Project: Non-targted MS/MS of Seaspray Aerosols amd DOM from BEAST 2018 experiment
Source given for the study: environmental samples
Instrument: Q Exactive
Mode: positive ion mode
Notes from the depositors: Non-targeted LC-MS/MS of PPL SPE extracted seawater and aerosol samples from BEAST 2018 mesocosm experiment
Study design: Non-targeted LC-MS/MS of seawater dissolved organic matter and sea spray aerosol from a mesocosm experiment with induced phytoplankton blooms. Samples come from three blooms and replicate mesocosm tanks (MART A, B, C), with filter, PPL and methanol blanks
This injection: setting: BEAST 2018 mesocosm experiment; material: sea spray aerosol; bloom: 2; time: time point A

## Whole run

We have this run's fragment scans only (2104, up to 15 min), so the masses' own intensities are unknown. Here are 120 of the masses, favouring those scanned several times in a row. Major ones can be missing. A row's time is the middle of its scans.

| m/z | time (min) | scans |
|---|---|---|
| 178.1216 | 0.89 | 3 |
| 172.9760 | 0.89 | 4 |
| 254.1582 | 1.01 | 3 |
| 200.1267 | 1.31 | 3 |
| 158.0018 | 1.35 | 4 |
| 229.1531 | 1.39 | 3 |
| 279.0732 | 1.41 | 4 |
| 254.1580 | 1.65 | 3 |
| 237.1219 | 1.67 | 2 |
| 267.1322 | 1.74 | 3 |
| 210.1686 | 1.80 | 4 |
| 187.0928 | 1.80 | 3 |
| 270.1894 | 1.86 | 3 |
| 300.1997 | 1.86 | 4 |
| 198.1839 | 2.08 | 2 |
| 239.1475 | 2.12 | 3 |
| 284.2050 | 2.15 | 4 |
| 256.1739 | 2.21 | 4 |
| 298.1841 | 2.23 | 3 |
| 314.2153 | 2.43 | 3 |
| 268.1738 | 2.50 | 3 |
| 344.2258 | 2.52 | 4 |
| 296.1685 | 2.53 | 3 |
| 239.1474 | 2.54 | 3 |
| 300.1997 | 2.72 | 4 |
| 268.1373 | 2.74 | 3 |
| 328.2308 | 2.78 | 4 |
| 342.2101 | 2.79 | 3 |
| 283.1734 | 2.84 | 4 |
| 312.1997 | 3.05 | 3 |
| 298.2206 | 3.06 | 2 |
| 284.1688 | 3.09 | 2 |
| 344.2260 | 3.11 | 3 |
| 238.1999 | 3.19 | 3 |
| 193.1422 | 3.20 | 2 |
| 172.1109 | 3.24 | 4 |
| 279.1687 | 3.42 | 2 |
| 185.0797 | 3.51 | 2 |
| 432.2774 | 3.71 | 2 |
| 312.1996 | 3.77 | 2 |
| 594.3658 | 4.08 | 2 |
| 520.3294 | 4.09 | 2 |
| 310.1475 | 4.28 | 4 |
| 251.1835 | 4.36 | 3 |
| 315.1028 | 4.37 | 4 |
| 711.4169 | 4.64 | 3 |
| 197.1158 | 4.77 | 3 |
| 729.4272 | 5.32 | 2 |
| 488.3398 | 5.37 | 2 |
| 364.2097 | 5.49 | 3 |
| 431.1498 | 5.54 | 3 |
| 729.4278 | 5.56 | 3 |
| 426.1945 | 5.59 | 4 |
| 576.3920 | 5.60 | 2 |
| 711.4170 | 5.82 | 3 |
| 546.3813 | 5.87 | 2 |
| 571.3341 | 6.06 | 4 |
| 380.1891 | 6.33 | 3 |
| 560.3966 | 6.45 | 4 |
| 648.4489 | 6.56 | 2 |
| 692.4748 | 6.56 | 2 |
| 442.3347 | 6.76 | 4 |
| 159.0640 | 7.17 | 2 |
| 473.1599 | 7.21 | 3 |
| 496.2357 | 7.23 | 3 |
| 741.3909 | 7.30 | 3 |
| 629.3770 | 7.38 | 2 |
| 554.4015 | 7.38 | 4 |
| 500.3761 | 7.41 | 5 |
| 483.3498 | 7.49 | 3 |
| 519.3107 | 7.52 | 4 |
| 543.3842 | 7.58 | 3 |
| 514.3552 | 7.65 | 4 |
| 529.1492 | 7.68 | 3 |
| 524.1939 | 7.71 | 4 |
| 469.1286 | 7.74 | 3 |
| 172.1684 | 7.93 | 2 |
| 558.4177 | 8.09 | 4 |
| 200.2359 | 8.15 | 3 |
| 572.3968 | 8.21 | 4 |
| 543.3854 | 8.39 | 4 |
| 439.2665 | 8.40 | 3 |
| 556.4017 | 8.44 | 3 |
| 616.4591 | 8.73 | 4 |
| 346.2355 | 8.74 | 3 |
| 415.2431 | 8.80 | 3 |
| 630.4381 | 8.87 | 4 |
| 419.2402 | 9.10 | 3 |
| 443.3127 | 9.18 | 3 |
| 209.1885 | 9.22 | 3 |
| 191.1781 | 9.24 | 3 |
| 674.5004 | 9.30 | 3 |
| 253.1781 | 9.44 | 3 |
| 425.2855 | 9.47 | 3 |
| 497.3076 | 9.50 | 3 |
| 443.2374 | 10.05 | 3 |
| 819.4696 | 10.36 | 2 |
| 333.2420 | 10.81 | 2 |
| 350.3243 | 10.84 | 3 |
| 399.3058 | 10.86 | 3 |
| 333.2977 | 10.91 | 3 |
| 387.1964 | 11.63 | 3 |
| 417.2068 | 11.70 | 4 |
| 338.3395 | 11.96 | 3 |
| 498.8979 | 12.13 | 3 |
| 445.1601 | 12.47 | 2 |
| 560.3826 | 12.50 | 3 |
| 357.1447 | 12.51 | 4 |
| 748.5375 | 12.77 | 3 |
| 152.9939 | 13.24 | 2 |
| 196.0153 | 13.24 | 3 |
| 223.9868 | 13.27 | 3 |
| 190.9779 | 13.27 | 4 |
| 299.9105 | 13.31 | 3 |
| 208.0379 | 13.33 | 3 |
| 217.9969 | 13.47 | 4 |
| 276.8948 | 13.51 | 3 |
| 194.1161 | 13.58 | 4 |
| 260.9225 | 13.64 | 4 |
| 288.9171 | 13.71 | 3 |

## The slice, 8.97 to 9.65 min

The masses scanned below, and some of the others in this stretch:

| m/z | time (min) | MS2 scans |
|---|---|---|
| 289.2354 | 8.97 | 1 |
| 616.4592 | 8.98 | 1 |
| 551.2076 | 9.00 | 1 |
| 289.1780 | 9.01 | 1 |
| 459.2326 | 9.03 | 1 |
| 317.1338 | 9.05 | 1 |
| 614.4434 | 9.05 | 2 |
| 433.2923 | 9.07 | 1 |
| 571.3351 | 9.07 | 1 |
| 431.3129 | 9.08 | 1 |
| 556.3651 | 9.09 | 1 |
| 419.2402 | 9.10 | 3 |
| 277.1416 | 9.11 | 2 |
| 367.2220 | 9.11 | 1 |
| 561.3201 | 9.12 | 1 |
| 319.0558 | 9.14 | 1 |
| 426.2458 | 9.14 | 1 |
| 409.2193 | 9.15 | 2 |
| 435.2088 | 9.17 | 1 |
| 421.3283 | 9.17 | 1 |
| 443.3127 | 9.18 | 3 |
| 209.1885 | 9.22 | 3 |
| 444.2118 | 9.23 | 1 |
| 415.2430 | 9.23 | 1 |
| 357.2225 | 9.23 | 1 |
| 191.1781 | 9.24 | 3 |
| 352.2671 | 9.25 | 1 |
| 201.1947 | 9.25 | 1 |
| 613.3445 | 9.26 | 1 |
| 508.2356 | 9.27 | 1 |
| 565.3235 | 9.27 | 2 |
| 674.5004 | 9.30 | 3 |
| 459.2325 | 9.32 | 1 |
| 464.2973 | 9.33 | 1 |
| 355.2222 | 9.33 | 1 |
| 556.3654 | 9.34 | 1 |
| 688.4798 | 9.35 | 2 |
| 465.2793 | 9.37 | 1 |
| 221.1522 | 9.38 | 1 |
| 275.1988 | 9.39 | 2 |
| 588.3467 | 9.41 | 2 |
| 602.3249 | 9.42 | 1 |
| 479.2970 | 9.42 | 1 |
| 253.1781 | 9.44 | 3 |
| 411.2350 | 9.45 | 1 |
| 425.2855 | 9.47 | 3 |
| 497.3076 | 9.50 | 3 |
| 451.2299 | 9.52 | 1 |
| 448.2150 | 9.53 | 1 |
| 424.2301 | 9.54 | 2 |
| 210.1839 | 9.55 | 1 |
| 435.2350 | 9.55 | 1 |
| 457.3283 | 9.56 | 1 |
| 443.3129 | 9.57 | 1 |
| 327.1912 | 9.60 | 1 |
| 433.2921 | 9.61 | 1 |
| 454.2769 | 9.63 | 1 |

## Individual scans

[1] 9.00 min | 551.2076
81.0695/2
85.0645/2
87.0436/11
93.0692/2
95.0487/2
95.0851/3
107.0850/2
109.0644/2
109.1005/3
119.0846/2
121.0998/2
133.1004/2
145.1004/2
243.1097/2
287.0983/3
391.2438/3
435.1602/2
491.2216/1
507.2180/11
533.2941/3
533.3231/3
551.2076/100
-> Likely formula C26H32N4O8 ([M+Na]+, ion C26H32N4NaO8+). This ion alone may not settle the call. Confidence 0.78.
Peak assignments:
  551.2076 = C26H32N4NaO8+ precursor
  507.2180 = C25H32N4NaO6+ (loss of CO2)
  435.1602 = C21H24N4NaO5+
  287.0983 = C13H16N2NaO4+
  243.1097 = C12H16N2NaO2+
  145.1004 = C11H13+
  133.1004 = C10H13+
  121.0998 = C9H13+
  119.0846 = C9H11+
  109.1005 = C8H13+
  109.0644 = C7H9O+
  107.0850 = C8H11+
  95.0851 = C7H11+
  95.0487 = C6H7O+
  93.0692 = C7H9+
  87.0436 = C4H7O2+
  85.0645 = C5H9O+
  81.0695 = C6H9+

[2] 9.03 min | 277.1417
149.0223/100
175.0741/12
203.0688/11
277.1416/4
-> Likely formula C16H20O4 ([M+H]+, ion C16H21O4+). Confidence 0.70.
Peak assignments:
  277.1416 = C16H21O4+ precursor
  203.0688 = C12H11O3+ (loss of C4H10O)
  175.0741 = C11H11O2+
  149.0223 = C8H5O3+

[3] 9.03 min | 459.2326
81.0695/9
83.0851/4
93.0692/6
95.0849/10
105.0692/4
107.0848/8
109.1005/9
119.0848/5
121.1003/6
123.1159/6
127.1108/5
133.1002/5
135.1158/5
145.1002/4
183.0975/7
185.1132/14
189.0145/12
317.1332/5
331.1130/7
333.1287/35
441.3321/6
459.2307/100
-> Likely formula C24H36O7 ([M+Na]+, ion C24H36NaO7+). Confidence 0.95.
Peak assignments:
  459.2307 = C24H36NaO7+ precursor
  333.1287 = C16H22NaO6+
  331.1130 = C16H20NaO6+
  317.1332 = C16H22NaO5+
  189.0145 = C8H6NaO4+
  185.1132 = C8H18NaO3+
  183.0975 = C8H16NaO3+
  145.1002 = C11H13+
  135.1158 = C10H15+
  133.1002 = C10H13+
  127.1108 = C8H15O+
  123.1159 = C9H15+
  121.1003 = C9H13+
  119.0848 = C9H11+
  109.1005 = C8H13+
  107.0848 = C8H11+
  105.0692 = C8H9+
  95.0849 = C7H11+
  93.0692 = C7H9+
  83.0851 = C6H11+
  81.0695 = C6H9+

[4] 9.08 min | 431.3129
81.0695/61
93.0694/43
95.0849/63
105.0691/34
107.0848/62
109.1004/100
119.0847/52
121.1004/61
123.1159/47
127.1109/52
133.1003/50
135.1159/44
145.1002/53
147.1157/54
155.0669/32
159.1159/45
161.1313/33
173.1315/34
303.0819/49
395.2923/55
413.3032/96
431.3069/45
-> Ion formula C27H43O4+; adduct and structure open. Confidence 1.00.
Peak assignments:
  413.3032 = C27H41O3+ (loss of H2O)
  395.2923 = C27H39O2+ (loss of 2 H2O)
  173.1315 = C13H17+
  161.1313 = C12H17+
  159.1159 = C12H15+
  147.1157 = C11H15+
  145.1002 = C11H13+
  135.1159 = C10H15+
  133.1003 = C10H13+
  127.1109 = C8H15O+
  123.1159 = C9H15+
  121.1004 = C9H13+
  119.0847 = C9H11+
  109.1004 = C8H13+
  107.0848 = C8H11+
  105.0691 = C8H9+
  95.0849 = C7H11+
  93.0694 = C7H9+
  81.0695 = C6H9+

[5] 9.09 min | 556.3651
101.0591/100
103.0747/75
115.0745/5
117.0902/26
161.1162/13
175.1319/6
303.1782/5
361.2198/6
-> Best ion formula, uncertain: C26H54NO11+. This spectrum alone may not be enough to confirm it. Confidence 0.73.
Peak assignments:
  303.1782 = C15H27O6+
  175.1319 = C9H19O3+
  161.1162 = C8H17O3+
  117.0902 = C6H13O2+
  115.0745 = C6H11O2+
  103.0747 = C5H11O2+
  101.0591 = C5H9O2+

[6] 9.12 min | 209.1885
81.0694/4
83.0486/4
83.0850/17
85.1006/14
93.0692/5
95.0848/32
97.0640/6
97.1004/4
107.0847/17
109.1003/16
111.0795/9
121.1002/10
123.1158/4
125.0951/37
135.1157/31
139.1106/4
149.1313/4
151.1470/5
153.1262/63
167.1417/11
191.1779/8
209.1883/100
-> Ion formula C14H25O+; adduct and structure open. Confidence 1.00.
Peak assignments:
  209.1883 = C14H25O+ precursor
  191.1779 = C14H23+ (loss of H2O)
  167.1417 = C11H19O+ (loss of C3H6)
  153.1262 = C10H17O+ (loss of C4H8)
  151.1470 = C11H19+ (loss of C3H6O)
  149.1313 = C11H17+ (loss of C3H8O)
  139.1106 = C9H15O+ (loss of C5H10)
  135.1157 = C10H15+ (loss of C4H10O)
  125.0951 = C8H13O+ (loss of C6H12)
  123.1158 = C9H15+ (loss of C5H10O)
  121.1002 = C9H13+ (loss of C5H12O)
  111.0795 = C7H11O+ (loss of C7H14)
  109.1003 = C8H13+
  107.0847 = C8H11+
  97.1004 = C7H13+
  97.0640 = C6H9O+
  95.0848 = C7H11+
  93.0692 = C7H9+
  85.1006 = C6H13+
  83.0850 = C6H11+
  83.0486 = C5H7O+
  81.0694 = C6H9+

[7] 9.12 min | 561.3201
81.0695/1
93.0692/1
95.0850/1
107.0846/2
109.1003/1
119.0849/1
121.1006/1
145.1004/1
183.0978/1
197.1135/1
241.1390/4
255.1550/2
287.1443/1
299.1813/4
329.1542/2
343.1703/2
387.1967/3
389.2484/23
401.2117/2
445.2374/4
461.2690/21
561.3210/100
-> By mass alone: 145.1004 C11H13+, 121.1006 C9H13+, 119.0849 C9H11+, 109.1003 C8H13+, 107.0846 C8H11+, 95.0850 C7H11+, 93.0692 C7H9+, 81.0695 C6H9+.

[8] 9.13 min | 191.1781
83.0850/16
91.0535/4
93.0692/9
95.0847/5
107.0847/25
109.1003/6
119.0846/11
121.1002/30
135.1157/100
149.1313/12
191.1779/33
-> Ion formula C14H23+; adduct and structure open. Confidence 1.00.
Peak assignments:
  191.1779 = C14H23+ precursor
  149.1313 = C11H17+ (loss of C3H6)
  135.1157 = C10H15+ (loss of C4H8)
  121.1002 = C9H13+ (loss of C5H10)
  119.0846 = C9H11+ (loss of C5H12)
  109.1003 = C8H13+ (loss of C6H10)
  107.0847 = C8H11+ (loss of C6H12)
  95.0847 = C7H11+ (loss of C7H12)
  93.0692 = C7H9+ (loss of C7H14)
  91.0535 = C7H7+
  83.0850 = C6H11+

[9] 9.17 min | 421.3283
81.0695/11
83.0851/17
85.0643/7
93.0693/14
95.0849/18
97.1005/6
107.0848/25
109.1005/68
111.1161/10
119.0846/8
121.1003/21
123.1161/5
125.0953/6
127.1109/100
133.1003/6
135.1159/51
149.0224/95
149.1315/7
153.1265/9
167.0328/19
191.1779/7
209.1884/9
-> Likely formula C26H44O4 ([M+H]+, ion C26H45O4+). Confidence 0.77.
Peak assignments:
  209.1884 = C14H25O+
  191.1779 = C14H23+
  167.0328 = C8H7O4+
  153.1265 = C10H17O+
  149.1315 = C11H17+
  149.0224 = C8H5O3+
  135.1159 = C10H15+
  133.1003 = C10H13+
  127.1109 = C8H15O+
  125.0953 = C8H13O+
  123.1161 = C9H15+
  121.1003 = C9H13+
  119.0846 = C9H11+
  111.1161 = C8H15+
  109.1005 = C8H13+
  107.0848 = C8H11+
  97.1005 = C7H13+
  95.0849 = C7H11+
  93.0693 = C7H9+
  85.0643 = C5H9O+
  83.0851 = C6H11+
  81.0695 = C6H9+

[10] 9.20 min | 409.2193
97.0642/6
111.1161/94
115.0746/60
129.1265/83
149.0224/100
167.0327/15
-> Likely formula C22H32O7 ([M+H]+, ion C22H33O7+). Confidence 0.97.
Peak assignments:
  167.0327 = C8H7O4+
  149.0224 = C8H5O3+
  129.1265 = C8H17O+
  115.0746 = C6H11O2+
  111.1161 = C8H15+
  97.0642 = C6H9O+

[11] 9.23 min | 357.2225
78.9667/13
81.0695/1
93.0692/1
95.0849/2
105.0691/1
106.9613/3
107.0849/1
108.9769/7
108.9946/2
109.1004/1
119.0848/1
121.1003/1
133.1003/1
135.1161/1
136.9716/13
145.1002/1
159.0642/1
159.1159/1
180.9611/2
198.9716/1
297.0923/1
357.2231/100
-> Ion formula C17H34NaO6+; adduct and structure open. This ion alone may not settle the call.

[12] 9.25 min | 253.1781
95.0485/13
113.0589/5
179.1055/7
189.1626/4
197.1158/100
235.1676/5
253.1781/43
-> Likely formula C15H24O3 ([M+H]+, ion C15H25O3+). Confidence 0.97.
Peak assignments:
  253.1781 = C15H25O3+ precursor
  235.1676 = C15H23O2+ (loss of H2O)
  197.1158 = C11H17O3+ (loss of C4H8)
  189.1626 = C14H21+ (loss of CH2O2 + H2O)
  179.1055 = C11H15O2+ (loss of C4H10O)
  113.0589 = C6H9O2+
  95.0485 = C6H7O+

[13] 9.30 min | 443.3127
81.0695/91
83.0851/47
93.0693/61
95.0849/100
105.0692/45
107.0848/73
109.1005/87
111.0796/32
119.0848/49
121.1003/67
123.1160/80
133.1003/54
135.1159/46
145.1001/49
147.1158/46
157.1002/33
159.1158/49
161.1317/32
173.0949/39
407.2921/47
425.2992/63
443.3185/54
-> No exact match. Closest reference: Bufalin, CC12CCC(O)CC1CCC1C2CCC2(C)C(c3ccc(=O)oc3)CCC12O ([M+H]+ 387.2530), shifted by +56.0626 (+C4H8). So [M+H]+ of C28H42O4. The scaffold is a hypothesis.
Peak assignments:
  407.2921 = C28H39O2+ (loss of 2 H2O)
  173.0949 = C12H13O+
  161.1317 = C12H17+
  159.1158 = C12H15+
  157.1002 = C12H13+
  147.1158 = C11H15+
  145.1001 = C11H13+
  135.1159 = C10H15+
  133.1003 = C10H13+
  123.1160 = C9H15+
  121.1003 = C9H13+
  119.0848 = C9H11+
  109.1005 = C8H13+
  107.0848 = C8H11+
  105.0692 = C8H9+
  95.0849 = C7H11+
  93.0693 = C7H9+
  83.0851 = C6H11+
  81.0695 = C6H9+

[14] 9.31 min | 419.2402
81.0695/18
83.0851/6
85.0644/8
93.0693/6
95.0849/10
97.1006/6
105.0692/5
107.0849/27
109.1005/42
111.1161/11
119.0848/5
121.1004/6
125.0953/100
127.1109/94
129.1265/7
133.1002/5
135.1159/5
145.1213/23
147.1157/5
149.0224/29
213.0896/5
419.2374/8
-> Best ion formula, uncertain: C24H35O6+. Confidence 0.65.
Peak assignments:
  419.2374 = C24H35O6+ precursor
  213.0896 = C14H13O2+
  149.0224 = C8H5O3+
  147.1157 = C11H15+
  145.1213 = C8H17O2+
  135.1159 = C10H15+
  133.1002 = C10H13+
  129.1265 = C8H17O+
  127.1109 = C8H15O+
  125.0953 = C8H13O+
  121.1004 = C9H13+
  119.0848 = C9H11+
  111.1161 = C8H15+
  109.1005 = C8H13+
  107.0849 = C8H11+
  105.0692 = C8H9+
  97.1006 = C7H13+
  95.0849 = C7H11+
  93.0693 = C7H9+
  85.0644 = C5H9O+
  83.0851 = C6H11+
  81.0695 = C6H9+

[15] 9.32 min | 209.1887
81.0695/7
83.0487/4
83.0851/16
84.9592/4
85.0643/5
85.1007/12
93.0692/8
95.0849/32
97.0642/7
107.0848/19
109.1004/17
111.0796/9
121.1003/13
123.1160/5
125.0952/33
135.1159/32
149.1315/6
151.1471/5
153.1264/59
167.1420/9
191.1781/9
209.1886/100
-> Ion formula C14H25O+; adduct and structure open. Confidence 1.00.
Peak assignments:
  209.1886 = C14H25O+ precursor
  191.1781 = C14H23+ (loss of H2O)
  167.1420 = C11H19O+ (loss of C3H6)
  153.1264 = C10H17O+ (loss of C4H8)
  151.1471 = C11H19+ (loss of C3H6O)
  149.1315 = C11H17+ (loss of C3H8O)
  135.1159 = C10H15+ (loss of C4H10O)
  125.0952 = C8H13O+ (loss of C6H12)
  123.1160 = C9H15+ (loss of C5H10O)
  121.1003 = C9H13+ (loss of C5H12O)
  111.0796 = C7H11O+ (loss of C7H14)
  109.1004 = C8H13+
  107.0848 = C8H11+
  97.0642 = C6H9O+
  95.0849 = C7H11+
  93.0692 = C7H9+
  85.1007 = C6H13+
  85.0643 = C5H9O+
  83.0851 = C6H11+
  83.0487 = C5H7O+
  81.0695 = C6H9+

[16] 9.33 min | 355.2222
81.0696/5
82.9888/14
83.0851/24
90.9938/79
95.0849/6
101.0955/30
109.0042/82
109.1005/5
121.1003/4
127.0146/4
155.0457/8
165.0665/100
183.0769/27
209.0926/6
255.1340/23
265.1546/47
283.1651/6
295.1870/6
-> Likely formula C16H35O6P ([M+H]+, ion C16H36O6P+). Confidence 0.85.
Peak assignments:
  283.1651 = C12H28O5P+ (loss of C4H8O)
  265.1546 = C12H26O4P+ (loss of C4H10O2)
  255.1340 = C10H24O5P+
  209.0926 = C8H18O4P+
  183.0769 = C6H16O4P+
  165.0665 = C6H14O3P+
  155.0457 = C4H12O4P+
  127.0146 = C2H8O4P+
  121.1003 = C9H13+
  109.1005 = C8H13+
  109.0042 = C2H6O3P+
  101.0955 = C6H13O+
  95.0849 = C7H11+
  83.0851 = C6H11+
  82.9888 = H4O3P+
  81.0696 = C6H9+
Ranked candidates for C16H35O6P [M+H]+:
  CCCCOCCOP(OCCOCC)OCCOCCCC (in silico) (10%)
  other (90%)

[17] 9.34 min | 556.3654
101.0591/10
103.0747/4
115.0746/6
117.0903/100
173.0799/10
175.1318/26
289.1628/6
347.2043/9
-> Likely formula C26H50O11 ([M+NH4]+, ion C26H54NO11+). Confidence 0.99.
Peak assignments:
  289.1628 = C14H25O6+
  175.1318 = C9H19O3+
  173.0799 = C8H13O4+
  117.0903 = C6H13O2+
  115.0746 = C6H11O2+
  103.0747 = C5H11O2+
  101.0591 = C5H9O2+

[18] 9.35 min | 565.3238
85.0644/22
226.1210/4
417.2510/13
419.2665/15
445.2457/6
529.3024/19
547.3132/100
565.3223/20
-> Likely formula C33H44N2O6 ([M+H]+, ion C33H45N2O6+). Confidence 0.87.
Peak assignments:
  565.3223 = C33H45N2O6+ precursor
  547.3132 = C33H43N2O5+ (loss of H2O)
  529.3024 = C33H41N2O4+ (loss of 2 H2O)
  445.2457 = C28H33N2O3+
  419.2665 = C27H35N2O2+
  417.2510 = C27H33N2O2+
  226.1210 = C15H16NO+
  85.0644 = C5H9O+

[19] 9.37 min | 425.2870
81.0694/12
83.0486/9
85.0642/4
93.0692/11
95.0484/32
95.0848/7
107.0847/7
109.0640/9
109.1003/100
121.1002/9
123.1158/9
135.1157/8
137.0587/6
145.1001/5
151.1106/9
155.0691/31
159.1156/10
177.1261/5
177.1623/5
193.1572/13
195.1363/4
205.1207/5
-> Ion formula C24H41O6+; adduct and structure open. Confidence 1.00.
Peak assignments:
  205.1207 = C13H17O2+
  195.1363 = C12H19O2+
  193.1572 = C13H21O+
  177.1623 = C13H21+
  177.1261 = C12H17O+
  159.1156 = C12H15+
  155.0691 = C8H11O3+
  151.1106 = C10H15O+
  145.1001 = C11H13+
  137.0587 = C8H9O2+
  135.1157 = C10H15+
  123.1158 = C9H15+
  121.1002 = C9H13+
  109.1003 = C8H13+
  109.0640 = C7H9O+
  107.0847 = C8H11+
  95.0848 = C7H11+
  95.0484 = C6H7O+
  93.0692 = C7H9+
  85.0642 = C5H9O+
  83.0486 = C5H7O+
  81.0694 = C6H9+

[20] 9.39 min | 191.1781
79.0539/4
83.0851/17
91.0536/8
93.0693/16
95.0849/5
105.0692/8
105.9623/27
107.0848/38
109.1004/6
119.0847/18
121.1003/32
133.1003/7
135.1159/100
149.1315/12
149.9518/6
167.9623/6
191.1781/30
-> Ion formula C14H23+; adduct and structure open. Confidence 1.00.
Peak assignments:
  191.1781 = C14H23+ precursor
  149.1315 = C11H17+ (loss of C3H6)
  135.1159 = C10H15+ (loss of C4H8)
  133.1003 = C10H13+ (loss of C4H10)
  121.1003 = C9H13+ (loss of C5H10)
  119.0847 = C9H11+ (loss of C5H12)
  109.1004 = C8H13+ (loss of C6H10)
  107.0848 = C8H11+ (loss of C6H12)
  105.0692 = C8H9+ (loss of C6H14)
  95.0849 = C7H11+ (loss of C7H12)
  93.0693 = C7H9+ (loss of C7H14)
  91.0536 = C7H7+
  83.0851 = C6H11+
  79.0539 = C6H7+

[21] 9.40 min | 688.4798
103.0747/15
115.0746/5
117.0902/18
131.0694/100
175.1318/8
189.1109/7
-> Likely formula C33H66O13 ([M+NH4]+, ion C33H70NO13+). Confidence 0.98.
Peak assignments:
  189.1109 = C9H17O4+
  175.1318 = C9H19O3+
  131.0694 = C6H11O3+
  117.0902 = C6H13O2+
  115.0746 = C6H11O2+
  103.0747 = C5H11O2+
Ranked candidates for C33H66O13 [M+NH4]+:
  CC(O)COC(C)COC(C)COC(C)COC(C)COC(C)COC(C)COC(C)COC(C)COC(C)COC(C)C(=O)O (in silico) (12%)
  CC(O)COC(C)COC(C)COC(C)COC(C)COC(C)COC(C)COC(C)COC(C)COC(C)COCCC(=O)O (6%)
  other (82%)

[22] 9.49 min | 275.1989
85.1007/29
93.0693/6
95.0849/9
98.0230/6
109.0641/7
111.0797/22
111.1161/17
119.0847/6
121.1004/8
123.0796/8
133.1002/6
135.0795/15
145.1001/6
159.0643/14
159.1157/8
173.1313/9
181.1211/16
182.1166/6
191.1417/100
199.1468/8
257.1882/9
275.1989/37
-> Ion formula C18H27O2+; adduct and structure open. Confidence 1.00.
Peak assignments:
  275.1989 = C18H27O2+ precursor
  257.1882 = C18H25O+ (loss of H2O)
  199.1468 = C15H19+ (loss of C3H8O2)
  191.1417 = C13H19O+ (loss of C5H8O)
  181.1211 = C11H17O2+ (loss of C7H10)
  173.1313 = C13H17+
  159.1157 = C12H15+
  145.1001 = C11H13+
  135.0795 = C9H11O+
  133.1002 = C10H13+
  123.0796 = C8H11O+
  121.1004 = C9H13+
  119.0847 = C9H11+
  111.1161 = C8H15+
  111.0797 = C7H11O+
  109.0641 = C7H9O+
  95.0849 = C7H11+
  93.0693 = C7H9+
  85.1007 = C6H13+

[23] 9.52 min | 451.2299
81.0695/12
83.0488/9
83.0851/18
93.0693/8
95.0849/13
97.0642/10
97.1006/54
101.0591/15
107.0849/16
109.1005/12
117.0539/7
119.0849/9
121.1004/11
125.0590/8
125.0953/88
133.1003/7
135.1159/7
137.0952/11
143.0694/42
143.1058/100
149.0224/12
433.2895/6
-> Likely formula C24H34O8 ([M+H]+, ion C24H35O8+). Confidence 0.82.
Peak assignments:
  149.0224 = C8H5O3+
  143.1058 = C8H15O2+
  143.0694 = C7H11O3+
  137.0952 = C9H13O+
  135.1159 = C10H15+
  133.1003 = C10H13+
  125.0953 = C8H13O+
  125.0590 = C7H9O2+
  121.1004 = C9H13+
  119.0849 = C9H11+
  117.0539 = C5H9O3+
  109.1005 = C8H13+
  107.0849 = C8H11+
  101.0591 = C5H9O2+
  97.1006 = C7H13+
  97.0642 = C6H9O+
  95.0849 = C7H11+
  93.0693 = C7H9+
  83.0851 = C6H11+
  83.0488 = C5H7O+
  81.0695 = C6H9+

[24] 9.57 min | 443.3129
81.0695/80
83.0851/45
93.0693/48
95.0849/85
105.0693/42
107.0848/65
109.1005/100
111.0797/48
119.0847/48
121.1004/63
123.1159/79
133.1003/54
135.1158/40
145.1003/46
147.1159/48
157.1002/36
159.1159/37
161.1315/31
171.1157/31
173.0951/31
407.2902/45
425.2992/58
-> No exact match. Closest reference: Bufalin, CC12CCC(O)CC1CCC1C2CCC2(C)C(c3ccc(=O)oc3)CCC12O ([M+H]+ 387.2530), shifted by +56.0626 (+C4H8). Formula C28H42O4, [M+H]+. Treat the relationship as a lead only.
Peak assignments:
  173.0951 = C12H13O+
  171.1157 = C13H15+
  161.1315 = C12H17+
  159.1159 = C12H15+
  157.1002 = C12H13+
  147.1159 = C11H15+
  145.1003 = C11H13+
  135.1158 = C10H15+
  133.1003 = C10H13+
  123.1159 = C9H15+
  121.1004 = C9H13+
  119.0847 = C9H11+
  109.1005 = C8H13+
  107.0848 = C8H11+
  105.0693 = C8H9+
  95.0849 = C7H11+
  93.0693 = C7H9+
  83.0851 = C6H11+
  81.0695 = C6H9+

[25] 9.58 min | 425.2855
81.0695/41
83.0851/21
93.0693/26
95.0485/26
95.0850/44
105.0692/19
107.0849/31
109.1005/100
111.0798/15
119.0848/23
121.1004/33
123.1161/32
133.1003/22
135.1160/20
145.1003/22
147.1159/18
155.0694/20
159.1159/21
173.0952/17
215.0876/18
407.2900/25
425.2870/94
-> Best formula C24H40O6 as [M+H]+; not identified further.
Peak assignments:
  425.2870 = C24H41O6+ precursor
  173.0952 = C12H13O+
  159.1159 = C12H15+
  155.0694 = C8H11O3+
  147.1159 = C11H15+
  145.1003 = C11H13+
  135.1160 = C10H15+
  133.1003 = C10H13+
  123.1161 = C9H15+
  121.1004 = C9H13+
  119.0848 = C9H11+
  111.0798 = C7H11O+
  109.1005 = C8H13+
  107.0849 = C8H11+
  105.0692 = C8H9+
  95.0850 = C7H11+
  95.0485 = C6H7O+
  93.0693 = C7H9+
  83.0851 = C6H11+
  81.0695 = C6H9+

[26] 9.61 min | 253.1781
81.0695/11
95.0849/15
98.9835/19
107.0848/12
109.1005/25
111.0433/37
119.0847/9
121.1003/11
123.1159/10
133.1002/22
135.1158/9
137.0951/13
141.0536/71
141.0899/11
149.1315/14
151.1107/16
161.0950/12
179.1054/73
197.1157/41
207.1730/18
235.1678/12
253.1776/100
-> Likely formula C15H24O3 ([M+H]+, ion C15H25O3+). Confidence 0.85.
Peak assignments:
  253.1776 = C15H25O3+ precursor
  235.1678 = C15H23O2+ (loss of H2O)
  207.1730 = C14H23O+ (loss of CH2O2)
  197.1157 = C11H17O3+ (loss of C4H8)
  179.1054 = C11H15O2+ (loss of C4H10O)
  151.1107 = C10H15O+
  149.1315 = C11H17+
  141.0899 = C8H13O2+
  141.0536 = C7H9O3+
  137.0951 = C9H13O+
  135.1158 = C10H15+
  133.1002 = C10H13+
  123.1159 = C9H15+
  121.1003 = C9H13+
  119.0847 = C9H11+
  111.0433 = C6H7O2+
  109.1005 = C8H13+
  107.0848 = C8H11+
  95.0849 = C7H11+
  81.0695 = C6H9+

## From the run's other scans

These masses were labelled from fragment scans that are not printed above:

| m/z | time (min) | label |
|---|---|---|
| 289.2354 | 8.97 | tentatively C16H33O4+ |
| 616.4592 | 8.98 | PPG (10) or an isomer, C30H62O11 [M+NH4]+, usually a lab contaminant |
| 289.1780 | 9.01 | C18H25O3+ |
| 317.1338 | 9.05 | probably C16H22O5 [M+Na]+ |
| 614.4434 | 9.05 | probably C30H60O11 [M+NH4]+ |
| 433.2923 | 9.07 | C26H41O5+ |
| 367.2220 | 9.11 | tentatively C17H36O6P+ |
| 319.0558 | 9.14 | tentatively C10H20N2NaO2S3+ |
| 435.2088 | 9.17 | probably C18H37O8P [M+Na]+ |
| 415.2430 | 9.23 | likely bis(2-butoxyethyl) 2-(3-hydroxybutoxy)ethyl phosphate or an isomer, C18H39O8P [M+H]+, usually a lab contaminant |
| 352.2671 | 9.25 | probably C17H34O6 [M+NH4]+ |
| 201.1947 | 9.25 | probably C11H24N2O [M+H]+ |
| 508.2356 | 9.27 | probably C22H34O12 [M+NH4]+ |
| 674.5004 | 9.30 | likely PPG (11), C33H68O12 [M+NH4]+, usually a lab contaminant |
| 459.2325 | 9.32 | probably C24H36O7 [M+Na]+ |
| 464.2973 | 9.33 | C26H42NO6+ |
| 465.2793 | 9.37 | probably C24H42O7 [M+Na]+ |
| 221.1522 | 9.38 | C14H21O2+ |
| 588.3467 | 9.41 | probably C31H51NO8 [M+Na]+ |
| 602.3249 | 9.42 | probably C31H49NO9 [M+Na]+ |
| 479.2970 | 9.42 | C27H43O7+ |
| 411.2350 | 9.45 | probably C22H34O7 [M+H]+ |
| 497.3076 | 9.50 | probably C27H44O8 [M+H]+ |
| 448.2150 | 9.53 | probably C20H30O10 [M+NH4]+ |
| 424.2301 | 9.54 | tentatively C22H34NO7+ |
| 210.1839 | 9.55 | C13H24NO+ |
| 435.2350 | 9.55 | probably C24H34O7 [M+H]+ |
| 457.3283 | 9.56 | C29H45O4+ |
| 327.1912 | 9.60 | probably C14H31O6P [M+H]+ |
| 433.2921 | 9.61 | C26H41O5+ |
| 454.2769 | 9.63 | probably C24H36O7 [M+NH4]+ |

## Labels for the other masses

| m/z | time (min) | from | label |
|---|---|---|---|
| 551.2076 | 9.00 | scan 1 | probably C26H32N4O8 [M+Na]+ |
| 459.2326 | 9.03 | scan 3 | probably C24H36O7 [M+Na]+ |
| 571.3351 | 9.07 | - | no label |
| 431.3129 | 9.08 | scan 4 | C27H43O4+ |
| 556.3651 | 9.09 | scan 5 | tentatively C26H54NO11+ |
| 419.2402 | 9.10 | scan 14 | tentatively C24H35O6+ |
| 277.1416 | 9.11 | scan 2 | probably C16H20O4 [M+H]+ |
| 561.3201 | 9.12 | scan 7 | no label |
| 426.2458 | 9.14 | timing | probably [M+NH4]+ of the molecule that gives 409.2193 (C22H32O7) |
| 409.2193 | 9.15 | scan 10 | probably C22H32O7 [M+H]+ |
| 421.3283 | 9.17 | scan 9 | probably C26H44O4 [M+H]+ |
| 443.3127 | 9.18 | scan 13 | probably C28H42O4 [M+H]+ |
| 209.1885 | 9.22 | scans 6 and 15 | C14H25O+ |
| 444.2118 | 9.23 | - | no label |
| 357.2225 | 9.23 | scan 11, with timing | probably [M+Na]+ of the molecule that gives 352.2671 (C17H34O6) |
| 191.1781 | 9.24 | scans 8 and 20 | C14H23+ |
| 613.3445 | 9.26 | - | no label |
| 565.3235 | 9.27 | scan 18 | probably C33H44N2O6 [M+H]+ |
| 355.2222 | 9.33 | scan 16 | probably C16H35O6P [M+H]+ |
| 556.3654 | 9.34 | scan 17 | probably C26H50O11 [M+NH4]+ |
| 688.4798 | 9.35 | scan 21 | probably C33H66O13 [M+NH4]+ |
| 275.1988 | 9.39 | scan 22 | C18H27O2+ |
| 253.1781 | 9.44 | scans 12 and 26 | probably C15H24O3 [M+H]+ |
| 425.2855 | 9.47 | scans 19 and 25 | probably C24H40O6 [M+H]+ |
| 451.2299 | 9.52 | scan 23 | probably C24H34O8 [M+H]+ |
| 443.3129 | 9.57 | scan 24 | probably C28H42O4 [M+H]+ |

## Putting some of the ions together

- At 9.15 min, 2 masses probably come from one molecule, C22H32O7: 409.2193 [M+H]+ and 426.2458 [M+NH4]+.
- At 9.25 min, 2 masses probably come from one molecule, C17H34O6: 352.2671 [M+NH4]+ and 357.2225 [M+Na]+.